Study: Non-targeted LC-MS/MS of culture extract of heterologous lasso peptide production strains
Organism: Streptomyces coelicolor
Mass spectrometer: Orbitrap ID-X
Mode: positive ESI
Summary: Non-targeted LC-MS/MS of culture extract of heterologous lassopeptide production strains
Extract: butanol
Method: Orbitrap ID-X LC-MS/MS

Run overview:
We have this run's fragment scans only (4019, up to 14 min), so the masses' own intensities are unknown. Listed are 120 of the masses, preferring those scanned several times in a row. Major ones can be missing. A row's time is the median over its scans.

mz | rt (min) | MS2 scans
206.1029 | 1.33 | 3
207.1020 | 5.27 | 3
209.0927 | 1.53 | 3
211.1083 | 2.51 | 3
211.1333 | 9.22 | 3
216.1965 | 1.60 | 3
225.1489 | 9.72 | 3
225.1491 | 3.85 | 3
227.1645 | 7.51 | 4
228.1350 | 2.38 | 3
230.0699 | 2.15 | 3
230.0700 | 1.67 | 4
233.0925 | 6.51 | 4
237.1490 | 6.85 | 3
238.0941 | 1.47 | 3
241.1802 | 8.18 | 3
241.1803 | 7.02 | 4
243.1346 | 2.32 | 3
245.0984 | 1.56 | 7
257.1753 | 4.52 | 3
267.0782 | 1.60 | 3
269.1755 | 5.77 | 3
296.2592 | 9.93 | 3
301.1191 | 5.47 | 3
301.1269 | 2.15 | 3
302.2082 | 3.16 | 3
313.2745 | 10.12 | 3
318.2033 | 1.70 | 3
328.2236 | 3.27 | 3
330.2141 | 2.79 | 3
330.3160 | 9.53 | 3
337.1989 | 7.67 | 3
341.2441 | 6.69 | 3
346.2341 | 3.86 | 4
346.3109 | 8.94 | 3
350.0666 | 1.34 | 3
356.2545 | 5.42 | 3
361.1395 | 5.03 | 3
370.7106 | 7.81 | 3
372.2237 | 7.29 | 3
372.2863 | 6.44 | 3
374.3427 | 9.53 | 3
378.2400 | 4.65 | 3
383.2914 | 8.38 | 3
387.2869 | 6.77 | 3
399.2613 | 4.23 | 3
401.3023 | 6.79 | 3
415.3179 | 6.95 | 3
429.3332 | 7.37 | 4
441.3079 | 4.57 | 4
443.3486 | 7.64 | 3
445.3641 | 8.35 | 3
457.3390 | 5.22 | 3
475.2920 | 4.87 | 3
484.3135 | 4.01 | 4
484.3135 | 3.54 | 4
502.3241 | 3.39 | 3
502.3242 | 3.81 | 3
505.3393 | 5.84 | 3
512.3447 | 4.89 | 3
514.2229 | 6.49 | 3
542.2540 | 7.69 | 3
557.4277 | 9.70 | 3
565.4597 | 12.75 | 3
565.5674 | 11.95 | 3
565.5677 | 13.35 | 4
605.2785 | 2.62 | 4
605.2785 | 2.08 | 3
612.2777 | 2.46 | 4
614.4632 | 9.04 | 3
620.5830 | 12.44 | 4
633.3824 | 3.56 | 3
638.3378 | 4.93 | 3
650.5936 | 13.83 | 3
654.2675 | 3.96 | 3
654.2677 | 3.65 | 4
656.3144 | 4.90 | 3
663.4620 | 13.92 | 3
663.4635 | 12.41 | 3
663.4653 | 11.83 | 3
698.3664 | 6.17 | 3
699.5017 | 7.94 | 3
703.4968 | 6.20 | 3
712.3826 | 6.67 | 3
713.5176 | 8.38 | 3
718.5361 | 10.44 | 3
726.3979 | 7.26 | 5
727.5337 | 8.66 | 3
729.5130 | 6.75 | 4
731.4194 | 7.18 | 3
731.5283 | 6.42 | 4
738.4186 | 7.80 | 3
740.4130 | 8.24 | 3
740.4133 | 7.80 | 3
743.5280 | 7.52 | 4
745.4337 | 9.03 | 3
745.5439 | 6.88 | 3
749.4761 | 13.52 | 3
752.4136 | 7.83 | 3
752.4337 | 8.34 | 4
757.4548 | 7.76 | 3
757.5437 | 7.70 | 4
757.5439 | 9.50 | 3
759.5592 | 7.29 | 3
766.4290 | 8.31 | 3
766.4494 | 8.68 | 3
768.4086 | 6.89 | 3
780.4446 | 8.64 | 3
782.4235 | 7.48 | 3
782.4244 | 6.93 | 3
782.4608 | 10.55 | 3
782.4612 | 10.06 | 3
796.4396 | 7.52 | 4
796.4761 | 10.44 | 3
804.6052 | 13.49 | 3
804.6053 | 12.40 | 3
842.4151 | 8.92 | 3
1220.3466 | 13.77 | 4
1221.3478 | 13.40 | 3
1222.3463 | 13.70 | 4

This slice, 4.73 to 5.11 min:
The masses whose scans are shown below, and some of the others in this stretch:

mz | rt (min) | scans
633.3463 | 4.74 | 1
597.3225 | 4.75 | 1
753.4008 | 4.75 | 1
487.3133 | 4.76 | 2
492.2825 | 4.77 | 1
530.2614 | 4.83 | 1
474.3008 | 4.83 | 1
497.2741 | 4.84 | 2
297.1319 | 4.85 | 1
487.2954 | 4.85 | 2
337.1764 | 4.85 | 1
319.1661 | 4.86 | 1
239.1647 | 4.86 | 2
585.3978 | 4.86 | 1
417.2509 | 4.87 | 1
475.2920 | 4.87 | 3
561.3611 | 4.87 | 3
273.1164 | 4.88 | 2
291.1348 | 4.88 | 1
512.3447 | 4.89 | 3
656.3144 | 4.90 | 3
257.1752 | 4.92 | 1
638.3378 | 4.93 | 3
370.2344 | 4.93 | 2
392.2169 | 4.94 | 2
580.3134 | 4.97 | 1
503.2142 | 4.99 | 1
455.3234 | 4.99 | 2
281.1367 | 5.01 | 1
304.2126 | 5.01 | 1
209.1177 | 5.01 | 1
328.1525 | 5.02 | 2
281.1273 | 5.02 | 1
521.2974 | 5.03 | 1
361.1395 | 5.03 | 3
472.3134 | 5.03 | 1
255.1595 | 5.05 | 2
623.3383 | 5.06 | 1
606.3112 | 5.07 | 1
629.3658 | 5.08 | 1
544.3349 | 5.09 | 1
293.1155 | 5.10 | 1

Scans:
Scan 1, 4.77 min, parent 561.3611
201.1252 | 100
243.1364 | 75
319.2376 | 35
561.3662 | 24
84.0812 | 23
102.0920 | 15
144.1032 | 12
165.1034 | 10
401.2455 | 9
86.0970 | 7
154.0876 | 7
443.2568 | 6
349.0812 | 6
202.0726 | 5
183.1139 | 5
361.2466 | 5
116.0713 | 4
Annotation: Putatively deferoxamine (C25H48N6O8, [M+H]+): CC(=O)N(O)CCCCCNC(=O)CCC(=O)N(O)CCCCCNC(=O)CCC(=O)N(O)CCCCCN.
Peaks:
  561.3662 C25H49N6O8+ (precursor)
  319.2376 C19H31N2O2+
  201.1252 C12H15N3+•
  183.1139 C9H15N2O2+
  102.0920 C5H12NO+
  86.0970 C5H12N+ (*CCCCCN)
  84.0812 C5H10N+

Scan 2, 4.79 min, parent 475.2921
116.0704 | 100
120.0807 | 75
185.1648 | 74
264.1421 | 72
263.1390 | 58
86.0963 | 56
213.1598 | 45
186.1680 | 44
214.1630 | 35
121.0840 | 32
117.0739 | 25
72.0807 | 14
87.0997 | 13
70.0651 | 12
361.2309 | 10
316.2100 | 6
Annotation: Ion C25H39N4O5+, likely [M+H]+ of C25H38N4O5; structure open.
Peaks:
  263.1390 C14H19N2O3+
  213.1598 C11H21N2O2+
  185.1648 C10H21N2O+
  120.0807 C8H10N+
  116.0704 C5H10NO2+
  86.0963 C5H12N+
  72.0807 C4H10N+
  70.0651 C4H8N+
Candidates for C25H38N4O5 [M+H]+, with the chance of each:
  CC(C)CC(N)C(=O)NC(C(=O)NC(Cc1ccccc1)C(=O)N1CCCC1C(=O)O)C(C)C (in silico) (0.06)
  CCC(C)C(N)C(=O)NC(C(=O)NC(Cc1ccccc1)C(=O)N1CCCC1C(=O)O)C(C)C (in silico) (0.04)
  something else (0.90)

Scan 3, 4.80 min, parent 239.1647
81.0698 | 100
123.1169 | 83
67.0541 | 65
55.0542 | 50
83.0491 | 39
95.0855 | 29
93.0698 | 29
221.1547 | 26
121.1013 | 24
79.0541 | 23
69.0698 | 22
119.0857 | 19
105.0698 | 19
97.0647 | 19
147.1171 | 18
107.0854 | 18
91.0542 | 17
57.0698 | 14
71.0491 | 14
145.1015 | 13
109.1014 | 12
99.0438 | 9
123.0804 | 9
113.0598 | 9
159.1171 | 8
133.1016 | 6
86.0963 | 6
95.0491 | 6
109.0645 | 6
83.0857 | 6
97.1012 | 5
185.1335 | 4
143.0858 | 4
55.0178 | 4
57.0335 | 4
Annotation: Ion formula C14H23O3+; adduct and structure open.
Peaks:
  221.1547 C14H21O2+ (H2O lost)
  185.1335 C14H17+ (3 H2O lost)
  159.1171 C12H15+
  147.1171 C11H15+ (C3H8O3 lost)
  145.1015 C11H13+
  143.0858 C11H11+
  133.1016 C10H13+
  123.1169 C9H15+
  123.0804 C8H11O+
  121.1013 C9H13+
  119.0857 C9H11+
  113.0598 C6H9O2+
  109.1014 C8H13+
  109.0645 C7H9O+
  107.0854 C8H11+
  105.0698 C8H9+
  99.0438 C5H7O2+
  97.1012 C7H13+
  97.0647 C6H9O+
  95.0855 C7H11+
  95.0491 C6H7O+
  93.0698 C7H9+
  91.0542 C7H7+
  83.0857 C6H11+
  83.0491 C5H7O+
  81.0698 C6H9+
  79.0541 C6H7+
  71.0491 C4H7O+
  69.0698 C5H9+
  67.0541 C5H7+
  57.0698 C4H9+
  57.0335 C3H5O+
  55.0542 C4H7+
  55.0178 C3H3O+

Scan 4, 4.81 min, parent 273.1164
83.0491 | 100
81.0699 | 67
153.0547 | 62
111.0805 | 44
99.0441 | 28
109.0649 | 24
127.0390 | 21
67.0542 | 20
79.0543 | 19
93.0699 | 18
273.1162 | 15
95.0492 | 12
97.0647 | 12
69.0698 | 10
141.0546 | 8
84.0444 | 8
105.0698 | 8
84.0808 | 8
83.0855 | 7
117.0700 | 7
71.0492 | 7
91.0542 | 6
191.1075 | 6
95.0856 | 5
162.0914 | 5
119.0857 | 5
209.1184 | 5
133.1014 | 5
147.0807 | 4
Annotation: Best ion formula, uncertain: C13H21O4S+. This scan alone may not settle the call.
Peaks:
  273.1162 C13H21O4S+ (precursor)
  191.1075 C12H15O2+
  153.0547 C8H9O3+
  147.0807 C10H11O+
  141.0546 C7H9O3+
  133.1014 C10H13+
  127.0390 C6H7O3+
  119.0857 C9H11+
  117.0700 C9H9+
  111.0805 C7H11O+
  109.0649 C7H9O+
  105.0698 C8H9+
  99.0441 C5H7O2+
  97.0647 C6H9O+
  95.0856 C7H11+
  95.0492 C6H7O+
  93.0699 C7H9+
  91.0542 C7H7+
  83.0855 C6H11+
  83.0491 C5H7O+
  81.0699 C6H9+
  79.0543 C6H7+
  71.0492 C4H7O+
  69.0698 C5H9+
  67.0542 C5H7+

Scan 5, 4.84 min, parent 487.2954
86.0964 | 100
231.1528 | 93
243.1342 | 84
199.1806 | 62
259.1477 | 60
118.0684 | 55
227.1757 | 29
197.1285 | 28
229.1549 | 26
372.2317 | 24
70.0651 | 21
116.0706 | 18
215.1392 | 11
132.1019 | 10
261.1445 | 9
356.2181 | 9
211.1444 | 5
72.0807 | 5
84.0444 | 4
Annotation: Fragments with one fitting formula: 132.1019 C6H14NO2+, 116.0706 C5H10NO2+, 86.0964 C5H12N+, 70.0651 C4H8N+. Often a marker: 86.0964 (leucine or isoleucine immonium), 70.0651 (proline immonium); isomers are possible.

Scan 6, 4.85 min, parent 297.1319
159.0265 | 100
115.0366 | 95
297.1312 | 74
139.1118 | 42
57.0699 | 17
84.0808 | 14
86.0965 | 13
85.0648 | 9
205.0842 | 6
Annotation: Fragments with one fitting formula: 139.1118 C9H15O+, 86.0965 C5H12N+, 85.0648 C5H9O+, 84.0808 C5H10N+, 57.0699 C4H9+.

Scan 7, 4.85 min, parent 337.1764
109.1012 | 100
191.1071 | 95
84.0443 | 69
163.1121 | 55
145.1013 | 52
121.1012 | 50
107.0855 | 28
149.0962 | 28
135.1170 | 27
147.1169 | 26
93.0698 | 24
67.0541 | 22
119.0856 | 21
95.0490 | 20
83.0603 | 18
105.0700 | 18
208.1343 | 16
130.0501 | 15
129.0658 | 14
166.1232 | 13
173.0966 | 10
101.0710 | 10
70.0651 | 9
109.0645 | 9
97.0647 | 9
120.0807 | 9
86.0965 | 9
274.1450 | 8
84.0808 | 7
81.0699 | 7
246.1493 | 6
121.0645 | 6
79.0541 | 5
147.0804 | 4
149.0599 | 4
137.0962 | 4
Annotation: Ion C17H25N2O5+, likely [M+H]+ of C17H24N2O5; structure open.
Peaks:
  274.1450 C16H20NO3+ (CH5NO2 lost)
  246.1493 C15H20NO2+ (C2H5NO3 lost)
  208.1343 C12H18NO2+
  191.1071 C12H15O2+
  173.0966 C12H13O+
  166.1232 C10H16NO+
  163.1121 C11H15O+
  149.0962 C10H13O+
  149.0599 C9H9O2+
  147.1169 C11H15+
  147.0804 C10H11O+
  145.1013 C11H13+
  137.0962 C9H13O+
  135.1170 C10H15+
  130.0501 C5H8NO3+
  129.0658 C5H9N2O2+
  121.1012 C9H13+
  121.0645 C8H9O+
  120.0807 C8H10N+
  119.0856 C9H11+
  109.1012 C8H13+
  109.0645 C7H9O+
  107.0855 C8H11+
  105.0700 C8H9+
  101.0710 C4H9N2O+
  97.0647 C6H9O+
  95.0490 C6H7O+
  93.0698 C7H9+
  86.0965 C5H12N+
  84.0808 C5H10N+
  84.0443 C4H6NO+
  83.0603 C4H7N2+
  81.0699 C6H9+
  79.0541 C6H7+
  70.0651 C4H8N+
  67.0541 C5H7+

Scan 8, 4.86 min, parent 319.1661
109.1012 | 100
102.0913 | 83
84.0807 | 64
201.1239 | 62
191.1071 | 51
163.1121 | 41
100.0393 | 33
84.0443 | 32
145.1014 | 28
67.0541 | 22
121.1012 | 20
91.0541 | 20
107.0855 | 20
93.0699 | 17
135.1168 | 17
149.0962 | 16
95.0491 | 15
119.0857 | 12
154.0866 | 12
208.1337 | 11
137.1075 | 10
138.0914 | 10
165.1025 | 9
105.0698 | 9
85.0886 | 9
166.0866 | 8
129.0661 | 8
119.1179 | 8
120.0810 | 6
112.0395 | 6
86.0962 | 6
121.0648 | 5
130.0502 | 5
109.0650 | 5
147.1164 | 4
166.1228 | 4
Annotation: Appears at about the same time as scan 7, and the two masses fit one molecule, C17H24N2O5, as [M+H]+ there and [M+H-H2O]+ here. That would make the ion C17H23N2O4+.
Peaks:
  208.1337 C12H18NO2+
  201.1239 C9H17N2O3+
  191.1071 C12H15O2+
  166.1228 C10H16NO+
  166.0866 C9H12NO2+
  165.1025 C9H13N2O+
  163.1121 C11H15O+
  154.0866 C8H12NO2+
  149.0962 C10H13O+
  147.1164 C11H15+
  145.1014 C11H13+
  138.0914 C8H12NO+
  137.1075 C8H13N2+
  135.1168 C10H15+
  130.0502 C5H8NO3+
  129.0661 C5H9N2O2+
  121.1012 C9H13+
  121.0648 C8H9O+
  120.0810 C8H10N+
  119.1179 C5H15N2O+
  119.0857 C9H11+
  112.0395 C5H6NO2+
  109.1012 C8H13+
  109.0650 C7H9O+
  107.0855 C8H11+
  105.0698 C8H9+
  102.0913 C5H12NO+
  100.0393 C4H6NO2+
  95.0491 C6H7O+
  93.0699 C7H9+
  91.0541 C7H7+
  86.0962 C5H12N+
  84.0807 C5H10N+
  84.0443 C4H6NO+
  67.0541 C5H7+
Candidates, with the chance of each:
  Terragine B, O=C(Cc1ccccc1)N(O)CCCCCN1C(=O)CCC1=O as [M+H]+ (0.29)
  legonoxamine B, O=C(O)CCC(=O)NCCCCCN(O)C(=O)Cc1ccccc1 as [M+H-H2O]+ (0.04)
  something else (0.67)

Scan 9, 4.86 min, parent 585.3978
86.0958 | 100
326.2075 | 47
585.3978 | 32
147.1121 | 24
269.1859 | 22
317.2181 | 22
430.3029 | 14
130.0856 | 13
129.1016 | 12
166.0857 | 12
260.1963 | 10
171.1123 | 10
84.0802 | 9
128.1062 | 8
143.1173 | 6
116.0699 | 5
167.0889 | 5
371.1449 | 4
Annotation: Best ion formula, uncertain: C28H53N6O7+.
Peaks:
  585.3978 C28H53N6O7+ (precursor)
  430.3029 C20H40N5O5+
  326.2075 C16H28N3O4+
  317.2181 C14H29N4O4+
  269.1859 C14H25N2O3+
  260.1963 C12H26N3O3+
  171.1123 C8H15N2O2+
  166.0857 C9H12NO2+
  147.1121 C6H15N2O2+
  143.1173 C7H15N2O+
  130.0856 C6H12NO2+
  129.1016 C6H13N2O+
  128.1062 C7H14NO+
  116.0699 C5H10NO2+
  86.0958 C5H12N+
  84.0802 C5H10N+

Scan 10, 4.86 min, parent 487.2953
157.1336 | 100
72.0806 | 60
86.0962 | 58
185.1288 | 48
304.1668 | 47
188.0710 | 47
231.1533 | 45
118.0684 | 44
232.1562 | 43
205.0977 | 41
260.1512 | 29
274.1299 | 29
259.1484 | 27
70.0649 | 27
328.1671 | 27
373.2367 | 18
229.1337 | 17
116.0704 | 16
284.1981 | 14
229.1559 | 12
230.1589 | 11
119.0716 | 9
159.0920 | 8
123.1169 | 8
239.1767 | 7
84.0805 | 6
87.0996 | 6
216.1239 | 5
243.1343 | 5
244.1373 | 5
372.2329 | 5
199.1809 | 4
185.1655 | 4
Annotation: Fragments with one fitting formula: 159.0920 C10H11N2+, 157.1336 C8H17N2O+, 123.1169 C9H15+, 116.0704 C5H10NO2+, 86.0962 C5H12N+, 84.0805 C5H10N+, 72.0806 C4H10N+, 70.0649 C4H8N+. Often a marker: 86.0962 (leucine or isoleucine immonium), 70.0649 (proline immonium); isomers are possible.

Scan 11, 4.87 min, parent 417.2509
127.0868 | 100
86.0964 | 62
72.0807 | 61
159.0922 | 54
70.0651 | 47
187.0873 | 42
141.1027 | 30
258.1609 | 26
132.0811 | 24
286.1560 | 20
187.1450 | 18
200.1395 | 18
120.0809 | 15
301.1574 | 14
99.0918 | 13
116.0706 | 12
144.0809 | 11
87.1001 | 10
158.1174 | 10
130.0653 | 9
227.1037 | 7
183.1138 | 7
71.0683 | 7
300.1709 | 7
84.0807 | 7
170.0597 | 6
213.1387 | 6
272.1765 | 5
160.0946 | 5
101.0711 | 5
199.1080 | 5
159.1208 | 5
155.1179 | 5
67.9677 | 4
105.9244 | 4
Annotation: [M+H]+ of C22H32N4O4; a weak lead is CC(C)CC(NC(=O)C(N)C(C)C)C(=O)NC(Cc1c[nH]c2ccccc12)C(=O)O or something close to it.
Peaks:
  301.1574 C20H19N3+•
  300.1709 C17H22N3O2+
  286.1560 C16H20N3O2+
  272.1765 C16H22N3O+
  258.1609 C15H20N3O+
  227.1037 C10H15N2O4+
  213.1387 C14H17N2+
  200.1395 C9H18N3O2+
  199.1080 C9H15N2O3+
  187.1450 C9H19N2O2+
  187.0873 C11H11N2O+
  183.1138 C9H15N2O2+
  170.0597 C11H8NO+
  159.0922 C10H11N2+
  158.1174 C8H16NO2+
  155.1179 C8H15N2O+
  144.0809 C10H10N+
  141.1027 C7H13N2O+
  132.0811 C9H10N+
  130.0653 C9H8N+
  127.0868 C6H11N2O+
  120.0809 C8H10N+
  116.0706 C5H10NO2+
  101.0711 C4H9N2O+
  99.0918 C5H11N2+
  86.0964 C5H12N+
  84.0807 C5H10N+
  72.0807 C4H10N+
  70.0651 C4H8N+
Candidates for C22H32N4O4 [M+H]+, with the chance of each:
  CC(C)CC(NC(=O)C(N)C(C)C)C(=O)NC(Cc1c[nH]c2ccccc12)C(=O)O (0.13)
  CCC(C)C(NC(=O)C(N)C(C)C)C(=O)NC(Cc1c[nH]c2ccccc12)C(=O)O (0.05)
  something else (0.82)

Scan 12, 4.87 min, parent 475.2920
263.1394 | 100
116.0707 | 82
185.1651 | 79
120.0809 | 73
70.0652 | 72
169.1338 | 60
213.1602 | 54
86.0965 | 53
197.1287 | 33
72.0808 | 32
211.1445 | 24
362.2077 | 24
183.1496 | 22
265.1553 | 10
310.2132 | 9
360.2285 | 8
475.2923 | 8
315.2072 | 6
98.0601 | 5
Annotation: Ion C25H39N4O5+, likely [M+H]+ of C25H38N4O5; structure open.
Peaks:
  475.2923 C25H39N4O5+ (precursor)
  362.2077 C19H28N3O4+
  360.2285 C20H30N3O3+
  315.2072 C19H27N2O2+
  310.2132 C16H28N3O3+
  265.1553 C14H21N2O3+
  263.1394 C14H19N2O3+
  213.1602 C11H21N2O2+
  211.1445 C11H19N2O2+
  197.1287 C10H17N2O2+
  185.1651 C10H21N2O+
  183.1496 C10H19N2O+
  169.1338 C9H17N2O+
  120.0809 C8H10N+
  116.0707 C5H10NO2+
  98.0601 C5H8NO+
  86.0965 C5H12N+
  72.0808 C4H10N+
  70.0652 C4H8N+

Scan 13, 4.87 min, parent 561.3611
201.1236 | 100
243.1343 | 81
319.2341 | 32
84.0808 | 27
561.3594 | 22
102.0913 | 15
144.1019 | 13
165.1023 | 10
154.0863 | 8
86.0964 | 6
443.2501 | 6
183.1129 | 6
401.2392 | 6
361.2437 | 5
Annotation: [M+H]+, C25H48N6O8, CC(=O)N(O)CCCCCNC(=O)CCC(=O)N(O)CCCCCNC(=O)CCC(=O)N(O)CCCCCN, deferoxamine [level 2].
Peaks:
  561.3594 C25H49N6O8+ (precursor)
  443.2501 C20H35N4O7+
  401.2392 C18H33N4O6+
  361.2437 C16H33N4O5+
  319.2341 C14H31N4O4+ (*N(O)CCCCCNC(=O)CCC(=O)N(O)CCCCCN)
  243.1343 C11H19N2O4+ (*C(=O)CCC(=O)NCCCCCN(O)C(C)=O)
  201.1236 C9H17N2O3+
  183.1129 C9H15N2O2+
  165.1023 C9H13N2O+
  154.0863 C8H12NO2+
  144.1019 C7H14NO2+ (*CCCCCN(O)C(C)=O)
  102.0913 C5H12NO+
  86.0964 C5H12N+ (*CCCCCN)
  84.0808 C5H10N+

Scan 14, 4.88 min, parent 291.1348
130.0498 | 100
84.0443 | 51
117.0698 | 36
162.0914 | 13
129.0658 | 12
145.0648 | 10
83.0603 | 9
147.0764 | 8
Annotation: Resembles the [M+H]+ spectrum of a known compound (NC(=O)CCC(NC(=O)CCc1ccccc1)C(=O)O, m/z 279.1339); the precursor differs by +C. That gives C15H18N2O4 ([M+H]+).
Peaks:
  162.0914 C10H12NO+
  147.0764 C5H11N2O3+
  145.0648 C10H9O+
  130.0498 C5H8NO3+
  129.0658 C5H9N2O2+
  117.0698 C9H9+
  84.0443 C4H6NO+
  83.0603 C4H7N2+

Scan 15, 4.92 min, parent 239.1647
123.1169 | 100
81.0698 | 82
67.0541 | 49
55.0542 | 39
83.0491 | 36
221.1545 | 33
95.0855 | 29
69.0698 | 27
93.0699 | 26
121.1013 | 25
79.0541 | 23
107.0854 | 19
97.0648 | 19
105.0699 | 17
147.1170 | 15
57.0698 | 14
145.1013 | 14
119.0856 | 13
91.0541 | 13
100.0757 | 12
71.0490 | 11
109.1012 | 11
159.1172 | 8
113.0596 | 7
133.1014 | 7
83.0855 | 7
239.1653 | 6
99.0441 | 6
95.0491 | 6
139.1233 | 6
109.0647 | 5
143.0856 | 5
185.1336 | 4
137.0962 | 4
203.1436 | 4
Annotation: Ion formula C14H23O3+; adduct and structure open.
Peaks:
  239.1653 C14H23O3+ (precursor)
  221.1545 C14H21O2+ (H2O lost)
  203.1436 C14H19O+ (2 H2O lost)
  185.1336 C14H17+ (3 H2O lost)
  159.1172 C12H15+
  147.1170 C11H15+ (C3H8O3 lost)
  145.1013 C11H13+
  143.0856 C11H11+
  137.0962 C9H13O+
  133.1014 C10H13+
  123.1169 C9H15+
  121.1013 C9H13+
  119.0856 C9H11+
  113.0596 C6H9O2+
  109.1012 C8H13+
  109.0647 C7H9O+
  107.0854 C8H11+
  105.0699 C8H9+
  99.0441 C5H7O2+
  97.0648 C6H9O+
  95.0855 C7H11+
  95.0491 C6H7O+
  93.0699 C7H9+
  91.0541 C7H7+
  83.0855 C6H11+
  83.0491 C5H7O+
  81.0698 C6H9+
  79.0541 C6H7+
  71.0490 C4H7O+
  69.0698 C5H9+
  67.0541 C5H7+
  57.0698 C4H9+
  55.0542 C4H7+

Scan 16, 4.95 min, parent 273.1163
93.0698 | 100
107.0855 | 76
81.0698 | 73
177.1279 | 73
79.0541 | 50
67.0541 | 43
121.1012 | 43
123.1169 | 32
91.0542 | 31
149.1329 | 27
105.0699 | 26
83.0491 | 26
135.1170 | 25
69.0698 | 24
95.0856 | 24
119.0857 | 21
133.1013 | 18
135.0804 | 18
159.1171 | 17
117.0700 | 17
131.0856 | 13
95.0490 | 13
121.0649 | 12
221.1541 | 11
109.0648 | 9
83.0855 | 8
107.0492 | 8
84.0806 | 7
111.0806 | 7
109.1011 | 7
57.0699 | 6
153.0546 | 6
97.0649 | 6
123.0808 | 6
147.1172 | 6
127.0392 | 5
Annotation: Best ion formula, uncertain: C13H21O4S+.
Peaks:
  177.1279 C12H17O+ (CH4O3S lost)
  159.1171 C12H15+
  153.0546 C8H9O3+
  149.1329 C11H17+
  147.1172 C11H15+
  135.1170 C10H15+
  135.0804 C9H11O+
  133.1013 C10H13+
  131.0856 C10H11+
  127.0392 C6H7O3+
  123.1169 C9H15+
  123.0808 C8H11O+
  121.1012 C9H13+
  121.0649 C8H9O+
  119.0857 C9H11+
  117.0700 C9H9+
  111.0806 C7H11O+
  109.1011 C8H13+
  109.0648 C7H9O+
  107.0855 C8H11+
  107.0492 C7H7O+
  105.0699 C8H9+
  97.0649 C6H9O+
  95.0856 C7H11+
  95.0490 C6H7O+
  93.0698 C7H9+
  91.0542 C7H7+
  83.0855 C6H11+
  83.0491 C5H7O+
  81.0698 C6H9+
  79.0541 C6H7+
  69.0698 C5H9+
  67.0541 C5H7+
  57.0699 C4H9+

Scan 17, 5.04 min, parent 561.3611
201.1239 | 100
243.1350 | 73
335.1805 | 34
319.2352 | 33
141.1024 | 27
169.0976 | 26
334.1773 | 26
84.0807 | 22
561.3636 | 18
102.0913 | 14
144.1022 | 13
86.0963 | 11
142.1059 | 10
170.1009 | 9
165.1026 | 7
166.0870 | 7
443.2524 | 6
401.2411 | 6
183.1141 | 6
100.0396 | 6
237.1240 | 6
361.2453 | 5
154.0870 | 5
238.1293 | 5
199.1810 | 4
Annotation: Tentative: deferoxamine (C25H48N6O8, [M+H]+), CC(=O)N(O)CCCCCNC(=O)CCC(=O)N(O)CCCCCNC(=O)CCC(=O)N(O)CCCCCN, or a close isomer.
Peaks:
  561.3636 C25H49N6O8+ (precursor)
  361.2453 C16H33N4O5+
  201.1239 C9H17N2O3+
  165.1026 C9H13N2O+
  154.0870 C8H12NO2+
  144.1022 C7H14NO2+
  102.0913 C5H12NO+
  100.0396 C4H6NO2+
  86.0963 C5H12N+
  84.0807 C5H10N+

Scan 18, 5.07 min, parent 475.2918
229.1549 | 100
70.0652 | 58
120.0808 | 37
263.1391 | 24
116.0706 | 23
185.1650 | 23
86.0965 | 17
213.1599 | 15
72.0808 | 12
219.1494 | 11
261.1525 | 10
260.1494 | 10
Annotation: Ion C25H39N4O5+, likely [M+H]+ of C25H38N4O5; structure open. Likely class: Polypeptides.
Peaks:
  263.1391 C14H19N2O3+
  260.1494 C12H22NO5+
  229.1549 C11H21N2O3+
  219.1494 C13H19N2O+
  213.1599 C11H21N2O2+
  185.1650 C10H21N2O+
  120.0808 C8H10N+
  116.0706 C5H10NO2+
  86.0965 C5H12N+
  72.0808 C4H10N+
  70.0652 C4H8N+
Candidates for C25H38N4O5 [M+H]+, with the chance of each:
  CCC(C)C(NC(=O)C1CCCN1C(=O)C(Cc1ccccc1)NC(=O)C(N)C(C)C)C(=O)O (in silico) (0.13)
  CC(C)CC(NC(=O)C1CCCN1C(=O)C(Cc1ccccc1)NC(=O)C(N)C(C)C)C(=O)O (in silico) (0.05)
  something else (0.82)

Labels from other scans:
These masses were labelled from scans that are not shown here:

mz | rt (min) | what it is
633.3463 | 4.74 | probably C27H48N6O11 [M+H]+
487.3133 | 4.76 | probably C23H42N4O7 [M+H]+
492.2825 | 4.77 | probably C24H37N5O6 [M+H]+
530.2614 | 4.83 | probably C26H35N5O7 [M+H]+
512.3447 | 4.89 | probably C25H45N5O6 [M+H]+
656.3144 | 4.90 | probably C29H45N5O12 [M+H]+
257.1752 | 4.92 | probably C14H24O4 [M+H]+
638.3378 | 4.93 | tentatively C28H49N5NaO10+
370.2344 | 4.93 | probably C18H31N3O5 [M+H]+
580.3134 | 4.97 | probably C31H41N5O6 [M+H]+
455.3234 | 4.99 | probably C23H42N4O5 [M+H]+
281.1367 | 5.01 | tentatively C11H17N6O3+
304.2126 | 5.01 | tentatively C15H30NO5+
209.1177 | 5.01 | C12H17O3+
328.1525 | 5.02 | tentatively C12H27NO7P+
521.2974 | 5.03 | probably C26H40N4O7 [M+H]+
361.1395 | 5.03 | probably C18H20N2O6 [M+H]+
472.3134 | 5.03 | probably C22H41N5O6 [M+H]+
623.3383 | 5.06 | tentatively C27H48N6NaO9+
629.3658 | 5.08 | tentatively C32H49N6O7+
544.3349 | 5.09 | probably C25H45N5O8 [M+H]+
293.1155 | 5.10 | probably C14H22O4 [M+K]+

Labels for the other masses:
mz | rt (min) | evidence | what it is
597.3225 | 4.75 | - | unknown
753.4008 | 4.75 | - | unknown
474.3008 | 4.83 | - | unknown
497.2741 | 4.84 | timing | probably [M+Na]+ of the molecule that gives 475.2920 (C25H38N4O5)
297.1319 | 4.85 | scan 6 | unknown
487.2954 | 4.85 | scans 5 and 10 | unknown
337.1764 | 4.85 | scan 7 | probably C17H24N2O5 [M+H]+
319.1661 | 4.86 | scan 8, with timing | probably [M+H-H2O]+ of the molecule that gives 337.1764 (C17H24N2O5)
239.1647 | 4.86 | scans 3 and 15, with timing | probably [M+H-H2O]+ of the molecule that gives 257.1752 (C14H24O4)
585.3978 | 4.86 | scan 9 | tentatively C28H53N6O7+
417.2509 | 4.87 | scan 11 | tentatively CC(C)CC(NC(=O)C(N)C(C)C)C(=O)NC(Cc1c[nH]c2ccccc12)C(=O)O or an isomer, C22H32N4O4 [M+H]+
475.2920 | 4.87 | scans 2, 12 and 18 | probably C25H38N4O5 [M+H]+
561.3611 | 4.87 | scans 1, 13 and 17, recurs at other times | putatively deferoxamine, C25H48N6O8 [M+H]+ (perhaps background, or a peak's tail)
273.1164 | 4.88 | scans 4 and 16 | tentatively C13H21O4S+
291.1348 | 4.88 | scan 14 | probably C15H18N2O4 [M+H]+
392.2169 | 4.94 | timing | probably [M+Na]+ of the molecule that gives 370.2344 (C18H31N3O5)
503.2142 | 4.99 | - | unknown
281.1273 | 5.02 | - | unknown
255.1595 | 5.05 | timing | probably [M+H]+ of the molecule that gives 293.1155 (C14H22O4)
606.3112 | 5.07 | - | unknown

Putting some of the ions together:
- At 4.85 min, 2 masses probably come from one molecule, C17H24N2O5: 337.1764 [M+H]+ and 319.1661 [M+H-H2O]+.
- At 4.87 min, 2 masses probably come from one molecule, C25H38N4O5: 475.2920 [M+H]+ and 497.2741 [M+Na]+.
- At 4.92 min, 2 masses probably come from one molecule, C14H24O4: 257.1752 [M+H]+ and 239.1647 [M+H-H2O]+.
- At 4.93 min, 2 masses probably come from one molecule, C18H31N3O5: 370.2344 [M+H]+ and 392.2169 [M+Na]+.
- At 5.10 min, 2 masses probably come from one molecule, C14H22O4: 293.1155 [M+K]+ and 255.1595 [M+H]+.